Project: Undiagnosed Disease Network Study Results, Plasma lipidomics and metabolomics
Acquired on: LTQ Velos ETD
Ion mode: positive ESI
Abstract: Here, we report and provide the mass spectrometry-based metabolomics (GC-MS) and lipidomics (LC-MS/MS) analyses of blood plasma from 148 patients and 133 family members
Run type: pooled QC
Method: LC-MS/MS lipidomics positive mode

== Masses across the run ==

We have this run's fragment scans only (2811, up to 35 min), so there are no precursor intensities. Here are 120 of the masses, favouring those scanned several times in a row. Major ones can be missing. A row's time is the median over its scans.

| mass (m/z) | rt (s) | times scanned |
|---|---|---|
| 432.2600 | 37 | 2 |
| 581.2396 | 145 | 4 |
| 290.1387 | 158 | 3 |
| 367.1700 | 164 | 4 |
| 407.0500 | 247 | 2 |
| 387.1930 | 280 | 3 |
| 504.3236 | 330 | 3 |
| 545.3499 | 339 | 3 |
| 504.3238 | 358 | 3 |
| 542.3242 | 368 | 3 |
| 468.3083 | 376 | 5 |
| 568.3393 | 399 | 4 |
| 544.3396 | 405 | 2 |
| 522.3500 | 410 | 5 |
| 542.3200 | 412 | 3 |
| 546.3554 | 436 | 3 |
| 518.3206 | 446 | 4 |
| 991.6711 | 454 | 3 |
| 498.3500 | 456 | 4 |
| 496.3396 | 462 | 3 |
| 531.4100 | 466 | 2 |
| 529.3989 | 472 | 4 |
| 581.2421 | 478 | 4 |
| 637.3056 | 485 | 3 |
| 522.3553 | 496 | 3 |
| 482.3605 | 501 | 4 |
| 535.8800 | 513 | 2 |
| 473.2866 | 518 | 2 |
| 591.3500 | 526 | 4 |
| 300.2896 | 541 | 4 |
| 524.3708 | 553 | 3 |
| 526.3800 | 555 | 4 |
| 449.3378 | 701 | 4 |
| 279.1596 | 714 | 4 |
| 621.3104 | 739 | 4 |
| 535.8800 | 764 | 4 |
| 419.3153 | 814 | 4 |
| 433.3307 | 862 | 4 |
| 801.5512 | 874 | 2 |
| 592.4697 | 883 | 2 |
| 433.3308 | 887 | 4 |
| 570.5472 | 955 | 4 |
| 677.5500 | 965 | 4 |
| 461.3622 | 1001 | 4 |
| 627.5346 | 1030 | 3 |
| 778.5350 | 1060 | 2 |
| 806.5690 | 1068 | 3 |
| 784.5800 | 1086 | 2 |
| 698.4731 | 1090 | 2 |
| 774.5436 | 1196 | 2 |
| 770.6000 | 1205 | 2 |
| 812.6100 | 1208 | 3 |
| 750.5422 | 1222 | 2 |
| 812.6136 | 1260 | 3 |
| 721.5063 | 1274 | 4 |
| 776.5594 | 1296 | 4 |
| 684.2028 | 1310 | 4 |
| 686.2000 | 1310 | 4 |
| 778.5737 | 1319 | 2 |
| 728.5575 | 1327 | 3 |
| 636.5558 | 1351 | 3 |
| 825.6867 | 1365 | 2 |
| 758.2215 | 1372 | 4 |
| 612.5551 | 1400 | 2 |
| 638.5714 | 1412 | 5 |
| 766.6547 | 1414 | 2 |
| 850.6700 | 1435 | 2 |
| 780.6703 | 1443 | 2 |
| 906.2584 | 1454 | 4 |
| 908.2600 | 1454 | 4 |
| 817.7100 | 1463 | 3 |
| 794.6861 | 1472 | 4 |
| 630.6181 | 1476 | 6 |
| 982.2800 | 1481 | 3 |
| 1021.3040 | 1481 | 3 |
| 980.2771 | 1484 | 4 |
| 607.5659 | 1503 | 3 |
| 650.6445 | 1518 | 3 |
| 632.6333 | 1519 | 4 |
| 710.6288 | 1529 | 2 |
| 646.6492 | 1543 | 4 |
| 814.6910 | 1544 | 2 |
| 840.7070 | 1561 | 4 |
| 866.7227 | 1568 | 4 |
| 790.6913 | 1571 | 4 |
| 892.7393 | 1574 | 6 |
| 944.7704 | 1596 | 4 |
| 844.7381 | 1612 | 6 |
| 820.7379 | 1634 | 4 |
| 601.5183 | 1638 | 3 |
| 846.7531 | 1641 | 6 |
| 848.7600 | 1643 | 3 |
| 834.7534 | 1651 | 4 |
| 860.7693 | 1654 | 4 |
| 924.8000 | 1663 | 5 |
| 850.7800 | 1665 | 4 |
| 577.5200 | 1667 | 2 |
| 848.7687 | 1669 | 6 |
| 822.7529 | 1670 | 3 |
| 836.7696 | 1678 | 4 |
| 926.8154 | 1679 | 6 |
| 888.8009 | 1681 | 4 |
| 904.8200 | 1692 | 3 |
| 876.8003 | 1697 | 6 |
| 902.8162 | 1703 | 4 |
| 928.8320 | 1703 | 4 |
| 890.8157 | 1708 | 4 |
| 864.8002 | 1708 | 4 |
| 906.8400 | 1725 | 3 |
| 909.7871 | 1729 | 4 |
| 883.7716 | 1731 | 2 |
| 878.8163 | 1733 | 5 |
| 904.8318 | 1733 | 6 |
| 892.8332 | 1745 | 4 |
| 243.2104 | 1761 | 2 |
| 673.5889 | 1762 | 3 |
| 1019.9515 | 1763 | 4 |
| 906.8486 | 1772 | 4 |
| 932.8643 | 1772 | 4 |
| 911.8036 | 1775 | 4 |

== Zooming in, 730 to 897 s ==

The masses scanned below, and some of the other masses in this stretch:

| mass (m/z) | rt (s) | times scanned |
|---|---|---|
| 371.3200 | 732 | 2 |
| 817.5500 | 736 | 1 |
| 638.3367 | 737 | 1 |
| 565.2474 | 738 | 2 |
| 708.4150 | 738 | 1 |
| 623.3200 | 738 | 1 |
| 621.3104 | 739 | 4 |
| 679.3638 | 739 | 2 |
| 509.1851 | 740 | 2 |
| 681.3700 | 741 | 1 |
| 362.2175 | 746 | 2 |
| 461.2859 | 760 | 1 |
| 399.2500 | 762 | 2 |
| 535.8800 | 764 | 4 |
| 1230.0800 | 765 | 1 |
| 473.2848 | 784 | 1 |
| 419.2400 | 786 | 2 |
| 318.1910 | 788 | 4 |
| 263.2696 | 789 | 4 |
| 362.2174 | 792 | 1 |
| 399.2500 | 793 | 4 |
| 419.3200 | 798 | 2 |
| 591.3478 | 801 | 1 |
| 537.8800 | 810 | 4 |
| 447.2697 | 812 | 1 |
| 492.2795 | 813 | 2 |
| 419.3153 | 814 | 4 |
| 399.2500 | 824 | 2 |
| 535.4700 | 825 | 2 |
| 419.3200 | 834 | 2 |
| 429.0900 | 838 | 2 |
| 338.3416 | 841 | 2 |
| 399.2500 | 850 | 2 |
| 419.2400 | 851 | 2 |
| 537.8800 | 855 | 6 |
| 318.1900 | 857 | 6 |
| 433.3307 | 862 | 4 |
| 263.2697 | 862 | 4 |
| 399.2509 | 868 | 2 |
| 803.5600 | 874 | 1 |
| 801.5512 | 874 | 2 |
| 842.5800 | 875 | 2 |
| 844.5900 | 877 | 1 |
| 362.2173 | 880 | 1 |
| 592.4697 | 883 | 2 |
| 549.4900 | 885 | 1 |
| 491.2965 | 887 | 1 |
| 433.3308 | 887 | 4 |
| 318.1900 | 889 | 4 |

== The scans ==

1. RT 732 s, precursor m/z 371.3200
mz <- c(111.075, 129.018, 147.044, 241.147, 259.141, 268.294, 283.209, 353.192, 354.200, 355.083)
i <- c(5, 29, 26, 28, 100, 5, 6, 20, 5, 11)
Likely siloxane background ion. A better scan would help confirm this.

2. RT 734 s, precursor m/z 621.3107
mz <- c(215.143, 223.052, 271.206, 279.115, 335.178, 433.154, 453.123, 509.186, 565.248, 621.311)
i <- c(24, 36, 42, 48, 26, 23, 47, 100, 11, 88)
Ion C33H51O7P2+, likely [M+H]+ of C33H50O7P2; structure open. Likely class: Benzene and substituted derivatives.
Peak formulas, by exact mass: 621.311: C33H51O7P2+ (precursor) | 565.248: C29H43O7P2+ | 509.186: C25H35O7P2+ | 453.123: C21H27O7P2+ | 433.154: C19H31O7P2+ | 335.178: C19H28O3P+ | 279.115: C15H20O3P+ | 271.206: C19H27O+ | 223.052: C11H12O3P+ | 215.143: C15H19O+

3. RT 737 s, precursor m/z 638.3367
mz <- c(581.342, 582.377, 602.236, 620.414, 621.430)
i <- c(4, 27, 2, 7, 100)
Tentative composition C33H54NO7P2+. Another ion of the same compound would help confirm this. Much of the strong signal is not assigned to this ion.

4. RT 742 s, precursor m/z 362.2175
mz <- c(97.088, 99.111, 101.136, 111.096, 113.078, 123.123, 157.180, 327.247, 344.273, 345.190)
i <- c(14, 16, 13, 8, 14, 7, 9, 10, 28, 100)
Ion C17H32NO7+, likely [M+NH4]+ of C17H28O7; structure open. A better scan would help confirm this.
Peak formulas, by exact mass: 345.190: C17H29O7+

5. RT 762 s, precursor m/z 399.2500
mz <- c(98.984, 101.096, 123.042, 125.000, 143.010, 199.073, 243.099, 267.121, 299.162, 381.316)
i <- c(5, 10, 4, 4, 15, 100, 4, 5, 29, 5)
Tentative: Tri(butoxyethyl)phosphate (C18H39O7P, [M+H]+), CCCCOCCOP(=O)(OCCOCCCC)OCCOCCCC, or a close isomer. (Organic acids and derivatives > Organic phosphoric acids and derivatives).
Peak formulas, by exact mass: 299.162: C12H28O6P+ | 243.099: C8H20O6P+ | 199.073: C6H16O5P+ | 143.010: C2H8O5P+ | 125.000: C2H6O4P+ | 101.096: C6H13O+ | 98.984: H4O4P+

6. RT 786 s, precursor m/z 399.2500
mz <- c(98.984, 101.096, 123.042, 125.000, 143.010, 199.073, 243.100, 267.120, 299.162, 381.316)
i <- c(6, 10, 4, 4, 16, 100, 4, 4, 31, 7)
Level 3: C18H39O7P | [M+H]+ | Tri(butoxyethyl)phosphate or isomer | CCCCOCCOP(=O)(OCCOCCCC)OCCOCCCC. Belongs to Organic phosphoric acids and derivatives.
Peak formulas, by exact mass: 299.162: C12H28O6P+ | 243.100: C8H20O6P+ | 199.073: C6H16O5P+ | 143.010: C2H8O5P+ | 125.000: C2H6O4P+ | 101.096: C6H13O+ | 98.984: H4O4P+

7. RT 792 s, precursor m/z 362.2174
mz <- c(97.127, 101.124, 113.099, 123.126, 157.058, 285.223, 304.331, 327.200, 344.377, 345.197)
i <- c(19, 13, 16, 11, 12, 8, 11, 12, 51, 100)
Ion formula C17H32NO7+; adduct and structure open. A better scan would help confirm this.

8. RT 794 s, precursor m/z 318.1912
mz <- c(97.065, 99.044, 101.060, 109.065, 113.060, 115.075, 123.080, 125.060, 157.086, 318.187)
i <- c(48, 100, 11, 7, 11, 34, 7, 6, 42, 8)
Ion C15H28NO6+, likely [M+NH4]+ of C15H24O6; structure open.
Peak formulas, by exact mass: 157.086: C8H13O3+ | 125.060: C7H9O2+ | 123.080: C8H11O+ | 115.075: C6H11O2+ | 113.060: C6H9O2+ | 109.065: C7H9O+ | 101.060: C5H9O2+ | 99.044: C5H7O2+ | 97.065: C6H9O+
Possible structures for C15H24O6 [M+NH4]+ (probability): 0.11 CC=COC1C(C2COC(C)(C)O2)OC2OC(C)(C)OC21 | 0.89 other

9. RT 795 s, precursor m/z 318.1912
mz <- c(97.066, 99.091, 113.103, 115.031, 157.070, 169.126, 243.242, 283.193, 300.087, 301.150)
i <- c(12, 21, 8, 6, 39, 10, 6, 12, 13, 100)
Ion formula C15H28NO6+; adduct and structure open. A better scan would help confirm this.

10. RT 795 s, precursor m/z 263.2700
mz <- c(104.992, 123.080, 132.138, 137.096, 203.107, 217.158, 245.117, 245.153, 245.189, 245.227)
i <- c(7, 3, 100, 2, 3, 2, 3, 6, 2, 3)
Tentative composition C14H35N2O2+.
Peak formulas, by exact mass: 132.138: C7H18NO+

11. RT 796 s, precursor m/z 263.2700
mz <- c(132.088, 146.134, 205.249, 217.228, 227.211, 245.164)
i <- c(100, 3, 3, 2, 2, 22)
Tentative composition C14H35N2O2+. A better scan would help confirm this. Much of the strong signal is not assigned to this ion.

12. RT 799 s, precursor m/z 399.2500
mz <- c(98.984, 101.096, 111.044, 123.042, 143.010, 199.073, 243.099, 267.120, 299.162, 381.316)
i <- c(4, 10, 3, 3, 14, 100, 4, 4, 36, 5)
C18H39O7P, [M+H]+: Tri(butoxyethyl)phosphate or an isomer (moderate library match). CCCCOCCOP(=O)(OCCOCCCC)OCCOCCCC. Class: Organic phosphoric acids and derivatives.
Peak formulas, by exact mass: 299.162: C12H28O6P+ | 243.099: C8H20O6P+ | 199.073: C6H16O5P+ | 143.010: C2H8O5P+ | 101.096: C6H13O+ | 98.984: H4O4P+

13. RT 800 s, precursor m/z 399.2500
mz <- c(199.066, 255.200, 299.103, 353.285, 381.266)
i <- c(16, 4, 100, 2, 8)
Ion formula C18H40O7P+; adduct and structure open. A better scan would help confirm this. Much of the strong signal is not assigned to this ion.

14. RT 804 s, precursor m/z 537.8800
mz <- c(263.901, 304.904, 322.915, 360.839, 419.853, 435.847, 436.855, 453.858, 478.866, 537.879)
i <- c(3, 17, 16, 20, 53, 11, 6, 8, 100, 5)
Likely inorganic or metal-containing ion.

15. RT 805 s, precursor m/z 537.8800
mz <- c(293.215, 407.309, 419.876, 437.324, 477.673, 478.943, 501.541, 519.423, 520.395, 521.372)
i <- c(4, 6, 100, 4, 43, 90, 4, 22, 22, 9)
Likely inorganic or metal-containing ion. A better scan would help confirm this.

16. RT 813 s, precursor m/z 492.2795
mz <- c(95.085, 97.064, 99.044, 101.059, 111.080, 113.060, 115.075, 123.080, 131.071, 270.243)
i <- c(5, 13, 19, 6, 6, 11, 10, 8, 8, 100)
Formula only (level 4): ion C23H42NO10+; adduct uncertain.
Peak formulas, by exact mass: 270.243: C16H32NO2+ | 131.071: C6H11O3+ | 123.080: C8H11O+ | 115.075: C6H11O2+ | 113.060: C6H9O2+ | 111.080: C7H11O+ | 101.059: C5H9O2+ | 99.044: C5H7O2+ | 97.064: C6H9O+ | 95.085: C7H11+

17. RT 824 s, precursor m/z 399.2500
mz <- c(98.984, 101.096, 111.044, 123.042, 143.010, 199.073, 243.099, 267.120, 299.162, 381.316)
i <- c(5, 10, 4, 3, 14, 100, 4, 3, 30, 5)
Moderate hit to Tri(butoxyethyl)phosphate, CCCCOCCOP(=O)(OCCOCCCC)OCCOCCCC; C18H39O7P as [M+H]+. The formula is firmer than the structure. Belongs to Organic acids and derivatives > Organic phosphoric acids and derivatives.
Peak formulas, by exact mass: 299.162: C12H28O6P+ | 243.099: C8H20O6P+ | 199.073: C6H16O5P+ | 143.010: C2H8O5P+ | 101.096: C6H13O+ | 98.984: H4O4P+

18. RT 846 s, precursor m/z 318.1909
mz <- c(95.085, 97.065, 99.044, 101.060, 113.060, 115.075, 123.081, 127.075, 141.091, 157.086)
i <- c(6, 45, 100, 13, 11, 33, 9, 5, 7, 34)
Ion C15H28NO6+, likely [M+NH4]+ of C15H24O6; structure open.
Peak formulas, by exact mass: 157.086: C8H13O3+ | 141.091: C8H13O2+ | 127.075: C7H11O2+ | 123.081: C8H11O+ | 115.075: C6H11O2+ | 113.060: C6H9O2+ | 101.060: C5H9O2+ | 99.044: C5H7O2+ | 97.065: C6H9O+ | 95.085: C7H11+

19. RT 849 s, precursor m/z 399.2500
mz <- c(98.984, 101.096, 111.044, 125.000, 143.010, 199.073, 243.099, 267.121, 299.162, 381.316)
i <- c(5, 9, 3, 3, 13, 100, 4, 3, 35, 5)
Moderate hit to Tri(butoxyethyl)phosphate, CCCCOCCOP(=O)(OCCOCCCC)OCCOCCCC; C18H39O7P as [M+H]+. The formula is firmer than the structure. Compound class: Organic phosphoric acids and derivatives.
Peak formulas, by exact mass: 299.162: C12H28O6P+ | 243.099: C8H20O6P+ | 199.073: C6H16O5P+ | 143.010: C2H8O5P+ | 125.000: C2H6O4P+ | 101.096: C6H13O+ | 98.984: H4O4P+

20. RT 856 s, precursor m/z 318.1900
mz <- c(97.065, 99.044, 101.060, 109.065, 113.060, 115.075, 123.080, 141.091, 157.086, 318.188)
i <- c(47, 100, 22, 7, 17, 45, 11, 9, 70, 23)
Ion C15H28NO6+, likely [M+NH4]+ of C15H24O6; structure open.
Peak formulas, by exact mass: 318.188: C15H28NO6+ (precursor) | 157.086: C8H13O3+ | 141.091: C8H13O2+ | 123.080: C8H11O+ | 115.075: C6H11O2+ | 113.060: C6H9O2+ | 109.065: C7H9O+ | 101.060: C5H9O2+ | 99.044: C5H7O2+ | 97.065: C6H9O+

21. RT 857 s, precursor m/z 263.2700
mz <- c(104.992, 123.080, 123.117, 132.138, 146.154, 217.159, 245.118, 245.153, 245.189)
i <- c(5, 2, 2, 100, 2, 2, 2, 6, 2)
Tentative composition C14H35N2O2+.
Peak formulas, by exact mass: 132.138: C7H18NO+

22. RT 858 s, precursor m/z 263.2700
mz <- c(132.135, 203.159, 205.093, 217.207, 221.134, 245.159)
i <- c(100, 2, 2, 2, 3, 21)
Tentative composition C14H35N2O2+. A better scan would help confirm this. Much of the strong signal is not assigned to this ion.

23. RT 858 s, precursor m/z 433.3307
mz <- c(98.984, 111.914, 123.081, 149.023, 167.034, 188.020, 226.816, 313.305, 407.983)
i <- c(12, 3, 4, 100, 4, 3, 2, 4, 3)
Tentative composition C27H45O4+.
Peak formulas, by exact mass: 149.023: C8H5O3+
Possible structures for C27H44O4 [M+H]+ (probability): 0.16 2-O-decyl 1-O-nonyl benzene-1,2-dicarboxylate, CCCCCCCCCCOC(=O)c1ccccc1C(=O)OCCCCCCCCC | 0.84 other

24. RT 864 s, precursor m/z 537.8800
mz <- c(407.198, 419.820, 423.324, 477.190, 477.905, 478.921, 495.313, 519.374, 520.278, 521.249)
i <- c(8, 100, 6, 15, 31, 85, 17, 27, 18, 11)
Likely inorganic or metal-containing ion. A better scan would help confirm this.

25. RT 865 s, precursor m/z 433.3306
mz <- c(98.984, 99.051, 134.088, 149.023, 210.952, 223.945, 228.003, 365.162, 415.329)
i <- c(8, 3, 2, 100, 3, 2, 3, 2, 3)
Ion C27H45O4+, likely [M+H]+ of C27H44O4; structure open. Likely class: Benzene and substituted derivatives.
Peak formulas, by exact mass: 149.023: C8H5O3+
Possible structures for C27H44O4 [M+H]+ (probability): 0.10 2-O-decyl 1-O-nonyl benzene-1,2-dicarboxylate, CCCCCCCCCCOC(=O)c1ccccc1C(=O)OCCCCCCCCC | 0.90 other

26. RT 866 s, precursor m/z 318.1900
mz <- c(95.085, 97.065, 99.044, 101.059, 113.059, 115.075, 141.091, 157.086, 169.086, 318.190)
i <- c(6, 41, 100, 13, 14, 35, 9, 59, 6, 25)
Ion C15H28NO6+, likely [M+NH4]+ of C15H24O6; structure open.
Peak formulas, by exact mass: 318.190: C15H28NO6+ (precursor) | 169.086: C9H13O3+ | 157.086: C8H13O3+ | 141.091: C8H13O2+ | 115.075: C6H11O2+ | 113.059: C6H9O2+ | 101.059: C5H9O2+ | 99.044: C5H7O2+ | 97.065: C6H9O+ | 95.085: C7H11+

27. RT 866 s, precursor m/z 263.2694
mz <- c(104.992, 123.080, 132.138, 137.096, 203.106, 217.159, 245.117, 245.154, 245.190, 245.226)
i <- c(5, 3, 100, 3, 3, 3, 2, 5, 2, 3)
Tentative composition C14H35N2O2+.
Peak formulas, by exact mass: 132.138: C7H18NO+

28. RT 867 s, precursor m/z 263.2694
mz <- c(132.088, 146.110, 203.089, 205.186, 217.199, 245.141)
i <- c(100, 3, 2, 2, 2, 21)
Tentative composition C14H35N2O2+. A better scan would help confirm this.

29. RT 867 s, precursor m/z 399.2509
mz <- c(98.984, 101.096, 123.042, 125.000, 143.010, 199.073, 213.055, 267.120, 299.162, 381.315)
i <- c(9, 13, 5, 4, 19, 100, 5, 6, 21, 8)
Formula C18H39O7P, ion [M+H]+. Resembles Tri(butoxyethyl)phosphate (CCCCOCCOP(=O)(OCCOCCCC)OCCOCCCC) but not peak for peak; possibly an isomer. Class: Organic phosphoric acids and derivatives.
Peak formulas, by exact mass: 299.162: C12H28O6P+ | 199.073: C6H16O5P+ | 143.010: C2H8O5P+ | 125.000: C2H6O4P+ | 101.096: C6H13O+ | 98.984: H4O4P+

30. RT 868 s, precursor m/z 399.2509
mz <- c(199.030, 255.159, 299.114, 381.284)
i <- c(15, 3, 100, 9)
Ion formula C18H40O7P+; adduct and structure open. A better scan would help confirm this. Much of the strong signal is not assigned to this ion.

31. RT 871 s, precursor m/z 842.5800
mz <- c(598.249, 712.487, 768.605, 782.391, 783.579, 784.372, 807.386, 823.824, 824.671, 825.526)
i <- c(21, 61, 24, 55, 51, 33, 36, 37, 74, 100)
Tentative composition C50H76N5O6+. Another ion of the same compound would help confirm this.

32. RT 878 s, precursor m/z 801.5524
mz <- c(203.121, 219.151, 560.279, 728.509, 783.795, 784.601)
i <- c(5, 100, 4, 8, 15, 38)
Tentative composition C48H73N4O6+. A better scan would help confirm this.

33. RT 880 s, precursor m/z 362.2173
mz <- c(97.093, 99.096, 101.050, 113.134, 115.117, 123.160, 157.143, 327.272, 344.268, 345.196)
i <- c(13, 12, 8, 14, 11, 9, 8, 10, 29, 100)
Ion formula C17H32NO7+; adduct and structure open. A better scan would help confirm this.

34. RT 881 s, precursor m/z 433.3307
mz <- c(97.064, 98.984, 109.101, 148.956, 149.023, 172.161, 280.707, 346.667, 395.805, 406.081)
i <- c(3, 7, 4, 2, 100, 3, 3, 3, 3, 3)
Tentative composition C27H45O4+. A better scan would help confirm this.
Peak formulas, by exact mass: 149.023: C8H5O3+ | 109.101: C8H13+

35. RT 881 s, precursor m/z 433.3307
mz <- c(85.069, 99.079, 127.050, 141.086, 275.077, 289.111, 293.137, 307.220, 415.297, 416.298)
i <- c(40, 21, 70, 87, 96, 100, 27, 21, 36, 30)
Tentative composition C27H45O4+. A better scan would help confirm this. Much of the strong signal is not assigned to this ion.

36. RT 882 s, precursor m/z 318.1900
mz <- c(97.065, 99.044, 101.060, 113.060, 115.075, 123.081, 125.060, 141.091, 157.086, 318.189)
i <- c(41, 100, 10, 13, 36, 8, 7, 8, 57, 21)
Ion C15H28NO6+, likely [M+NH4]+ of C15H24O6; structure open.
Peak formulas, by exact mass: 318.189: C15H28NO6+ (precursor) | 157.086: C8H13O3+ | 141.091: C8H13O2+ | 125.060: C7H9O2+ | 123.081: C8H11O+ | 115.075: C6H11O2+ | 113.060: C6H9O2+ | 101.060: C5H9O2+ | 99.044: C5H7O2+ | 97.065: C6H9O+

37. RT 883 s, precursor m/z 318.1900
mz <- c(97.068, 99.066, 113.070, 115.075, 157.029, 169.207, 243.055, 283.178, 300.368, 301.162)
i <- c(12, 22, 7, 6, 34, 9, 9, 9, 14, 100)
Ion formula C15H28NO6+; adduct and structure open. A better scan would help confirm this.

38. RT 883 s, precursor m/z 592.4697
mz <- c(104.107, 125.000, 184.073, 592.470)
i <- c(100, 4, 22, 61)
Lipid LPC O-24:1 (C32H66NO6P, [M+H]+); chains and positions are not fixed.
Peak formulas, by exact mass: 592.470: C32H67NO6P+ (precursor) | 184.073: C5H15NO4P+ | 104.107: C5H14NO+

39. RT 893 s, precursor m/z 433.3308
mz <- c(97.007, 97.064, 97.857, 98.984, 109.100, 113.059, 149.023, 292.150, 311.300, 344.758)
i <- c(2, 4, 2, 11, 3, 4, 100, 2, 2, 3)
Tentative composition C27H45O4+. A better scan would help confirm this.
Peak formulas, by exact mass: 149.023: C8H5O3+

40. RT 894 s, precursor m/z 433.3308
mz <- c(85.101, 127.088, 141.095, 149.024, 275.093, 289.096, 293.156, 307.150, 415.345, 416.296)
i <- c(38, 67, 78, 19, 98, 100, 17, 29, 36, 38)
Tentative composition C27H45O4+. A better scan would help confirm this. Much of the strong signal is not assigned to this ion.

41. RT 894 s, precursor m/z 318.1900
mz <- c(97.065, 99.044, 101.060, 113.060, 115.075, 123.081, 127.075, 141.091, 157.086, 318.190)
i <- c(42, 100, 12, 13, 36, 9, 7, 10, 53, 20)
Ion C15H28NO6+, likely [M+NH4]+ of C15H24O6; structure open.
Peak formulas, by exact mass: 318.190: C15H28NO6+ (precursor) | 157.086: C8H13O3+ | 141.091: C8H13O2+ | 127.075: C7H11O2+ | 123.081: C8H11O+ | 115.075: C6H11O2+ | 113.060: C6H9O2+ | 101.060: C5H9O2+ | 99.044: C5H7O2+ | 97.065: C6H9O+

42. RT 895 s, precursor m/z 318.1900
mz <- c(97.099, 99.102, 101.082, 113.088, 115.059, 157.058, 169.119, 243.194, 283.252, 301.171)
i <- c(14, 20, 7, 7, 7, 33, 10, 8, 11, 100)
Ion formula C15H28NO6+; adduct and structure open. A better scan would help confirm this. Much of the strong signal is not assigned to this ion.

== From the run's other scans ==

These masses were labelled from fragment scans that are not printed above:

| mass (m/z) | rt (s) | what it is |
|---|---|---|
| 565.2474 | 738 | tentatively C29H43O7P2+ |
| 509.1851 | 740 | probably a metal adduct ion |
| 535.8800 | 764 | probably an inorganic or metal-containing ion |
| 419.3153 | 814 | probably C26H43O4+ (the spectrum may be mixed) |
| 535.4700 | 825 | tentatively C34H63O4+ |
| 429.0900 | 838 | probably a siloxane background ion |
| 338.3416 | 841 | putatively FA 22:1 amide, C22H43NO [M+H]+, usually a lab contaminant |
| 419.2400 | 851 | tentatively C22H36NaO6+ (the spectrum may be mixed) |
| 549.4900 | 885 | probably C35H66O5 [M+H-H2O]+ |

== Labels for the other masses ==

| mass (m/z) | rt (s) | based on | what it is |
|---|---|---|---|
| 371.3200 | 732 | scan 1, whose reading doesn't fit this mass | unlabelled |
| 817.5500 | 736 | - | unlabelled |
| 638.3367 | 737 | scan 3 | tentatively C33H54NO7P2+ (the spectrum may be mixed) |
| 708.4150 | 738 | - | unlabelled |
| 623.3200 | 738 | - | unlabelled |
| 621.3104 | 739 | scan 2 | probably C33H50O7P2 [M+H]+ |
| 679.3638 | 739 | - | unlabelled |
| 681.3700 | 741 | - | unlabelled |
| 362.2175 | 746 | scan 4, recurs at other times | probably C17H28O7 [M+NH4]+ (perhaps background, or a peak's tail) |
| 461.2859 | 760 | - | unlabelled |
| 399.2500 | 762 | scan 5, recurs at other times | tentatively Tri(butoxyethyl)phosphate or an isomer, C18H39O7P [M+H]+, usually a lab contaminant (perhaps background, or a peak's tail) |
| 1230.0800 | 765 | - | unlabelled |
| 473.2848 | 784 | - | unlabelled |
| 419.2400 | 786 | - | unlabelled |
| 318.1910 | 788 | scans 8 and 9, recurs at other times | probably C15H24O6 [M+NH4]+ (perhaps background, or a peak's tail) |
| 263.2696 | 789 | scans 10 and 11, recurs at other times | tentatively C14H35N2O2+ (perhaps background, or a peak's tail) |
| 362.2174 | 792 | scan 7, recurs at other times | probably C17H32NO7+ (perhaps background, or a peak's tail) |
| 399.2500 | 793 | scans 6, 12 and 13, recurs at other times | tentatively Tri(butoxyethyl)phosphate or an isomer, C18H39O7P [M+H]+, usually a lab contaminant (perhaps background, or a peak's tail) |
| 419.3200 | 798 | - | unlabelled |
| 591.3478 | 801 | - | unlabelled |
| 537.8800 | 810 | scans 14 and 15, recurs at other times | probably an inorganic or metal-containing ion (perhaps background, or a peak's tail) |
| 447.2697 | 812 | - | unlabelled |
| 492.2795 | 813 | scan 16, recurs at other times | C23H42NO10+ (perhaps background, or a peak's tail) |
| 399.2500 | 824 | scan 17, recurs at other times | tentatively Tri(butoxyethyl)phosphate or an isomer, C18H39O7P [M+H]+, usually a lab contaminant (perhaps background, or a peak's tail) |
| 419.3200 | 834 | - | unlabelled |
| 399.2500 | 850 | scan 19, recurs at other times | tentatively Tri(butoxyethyl)phosphate or an isomer, C18H39O7P [M+H]+, usually a lab contaminant (perhaps background, or a peak's tail) |
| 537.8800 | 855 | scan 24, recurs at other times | probably an inorganic or metal-containing ion (perhaps background, or a peak's tail) |
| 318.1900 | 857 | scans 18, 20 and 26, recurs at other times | probably C15H24O6 [M+NH4]+ (perhaps background, or a peak's tail) |
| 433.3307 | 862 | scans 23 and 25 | probably C27H44O4 [M+H]+ |
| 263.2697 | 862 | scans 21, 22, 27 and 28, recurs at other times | tentatively C14H35N2O2+ (perhaps background, or a peak's tail) |
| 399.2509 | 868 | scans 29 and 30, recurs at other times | tentatively Tri(butoxyethyl)phosphate or an isomer, C18H39O7P [M+H]+, usually a lab contaminant (perhaps background, or a peak's tail) |
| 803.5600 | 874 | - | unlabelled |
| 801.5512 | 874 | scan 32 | tentatively C48H73N4O6+ |
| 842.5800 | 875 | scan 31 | tentatively C50H76N5O6+ |
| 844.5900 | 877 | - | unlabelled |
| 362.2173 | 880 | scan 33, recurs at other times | probably C17H32NO7+ (perhaps background, or a peak's tail) |
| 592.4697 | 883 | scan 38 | LPC O-24:1, C32H66NO6P [M+H]+ |
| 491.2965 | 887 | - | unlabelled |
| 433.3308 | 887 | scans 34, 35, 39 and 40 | tentatively C27H45O4+ |
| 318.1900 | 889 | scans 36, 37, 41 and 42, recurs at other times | probably C15H24O6 [M+NH4]+ (perhaps background, or a peak's tail) |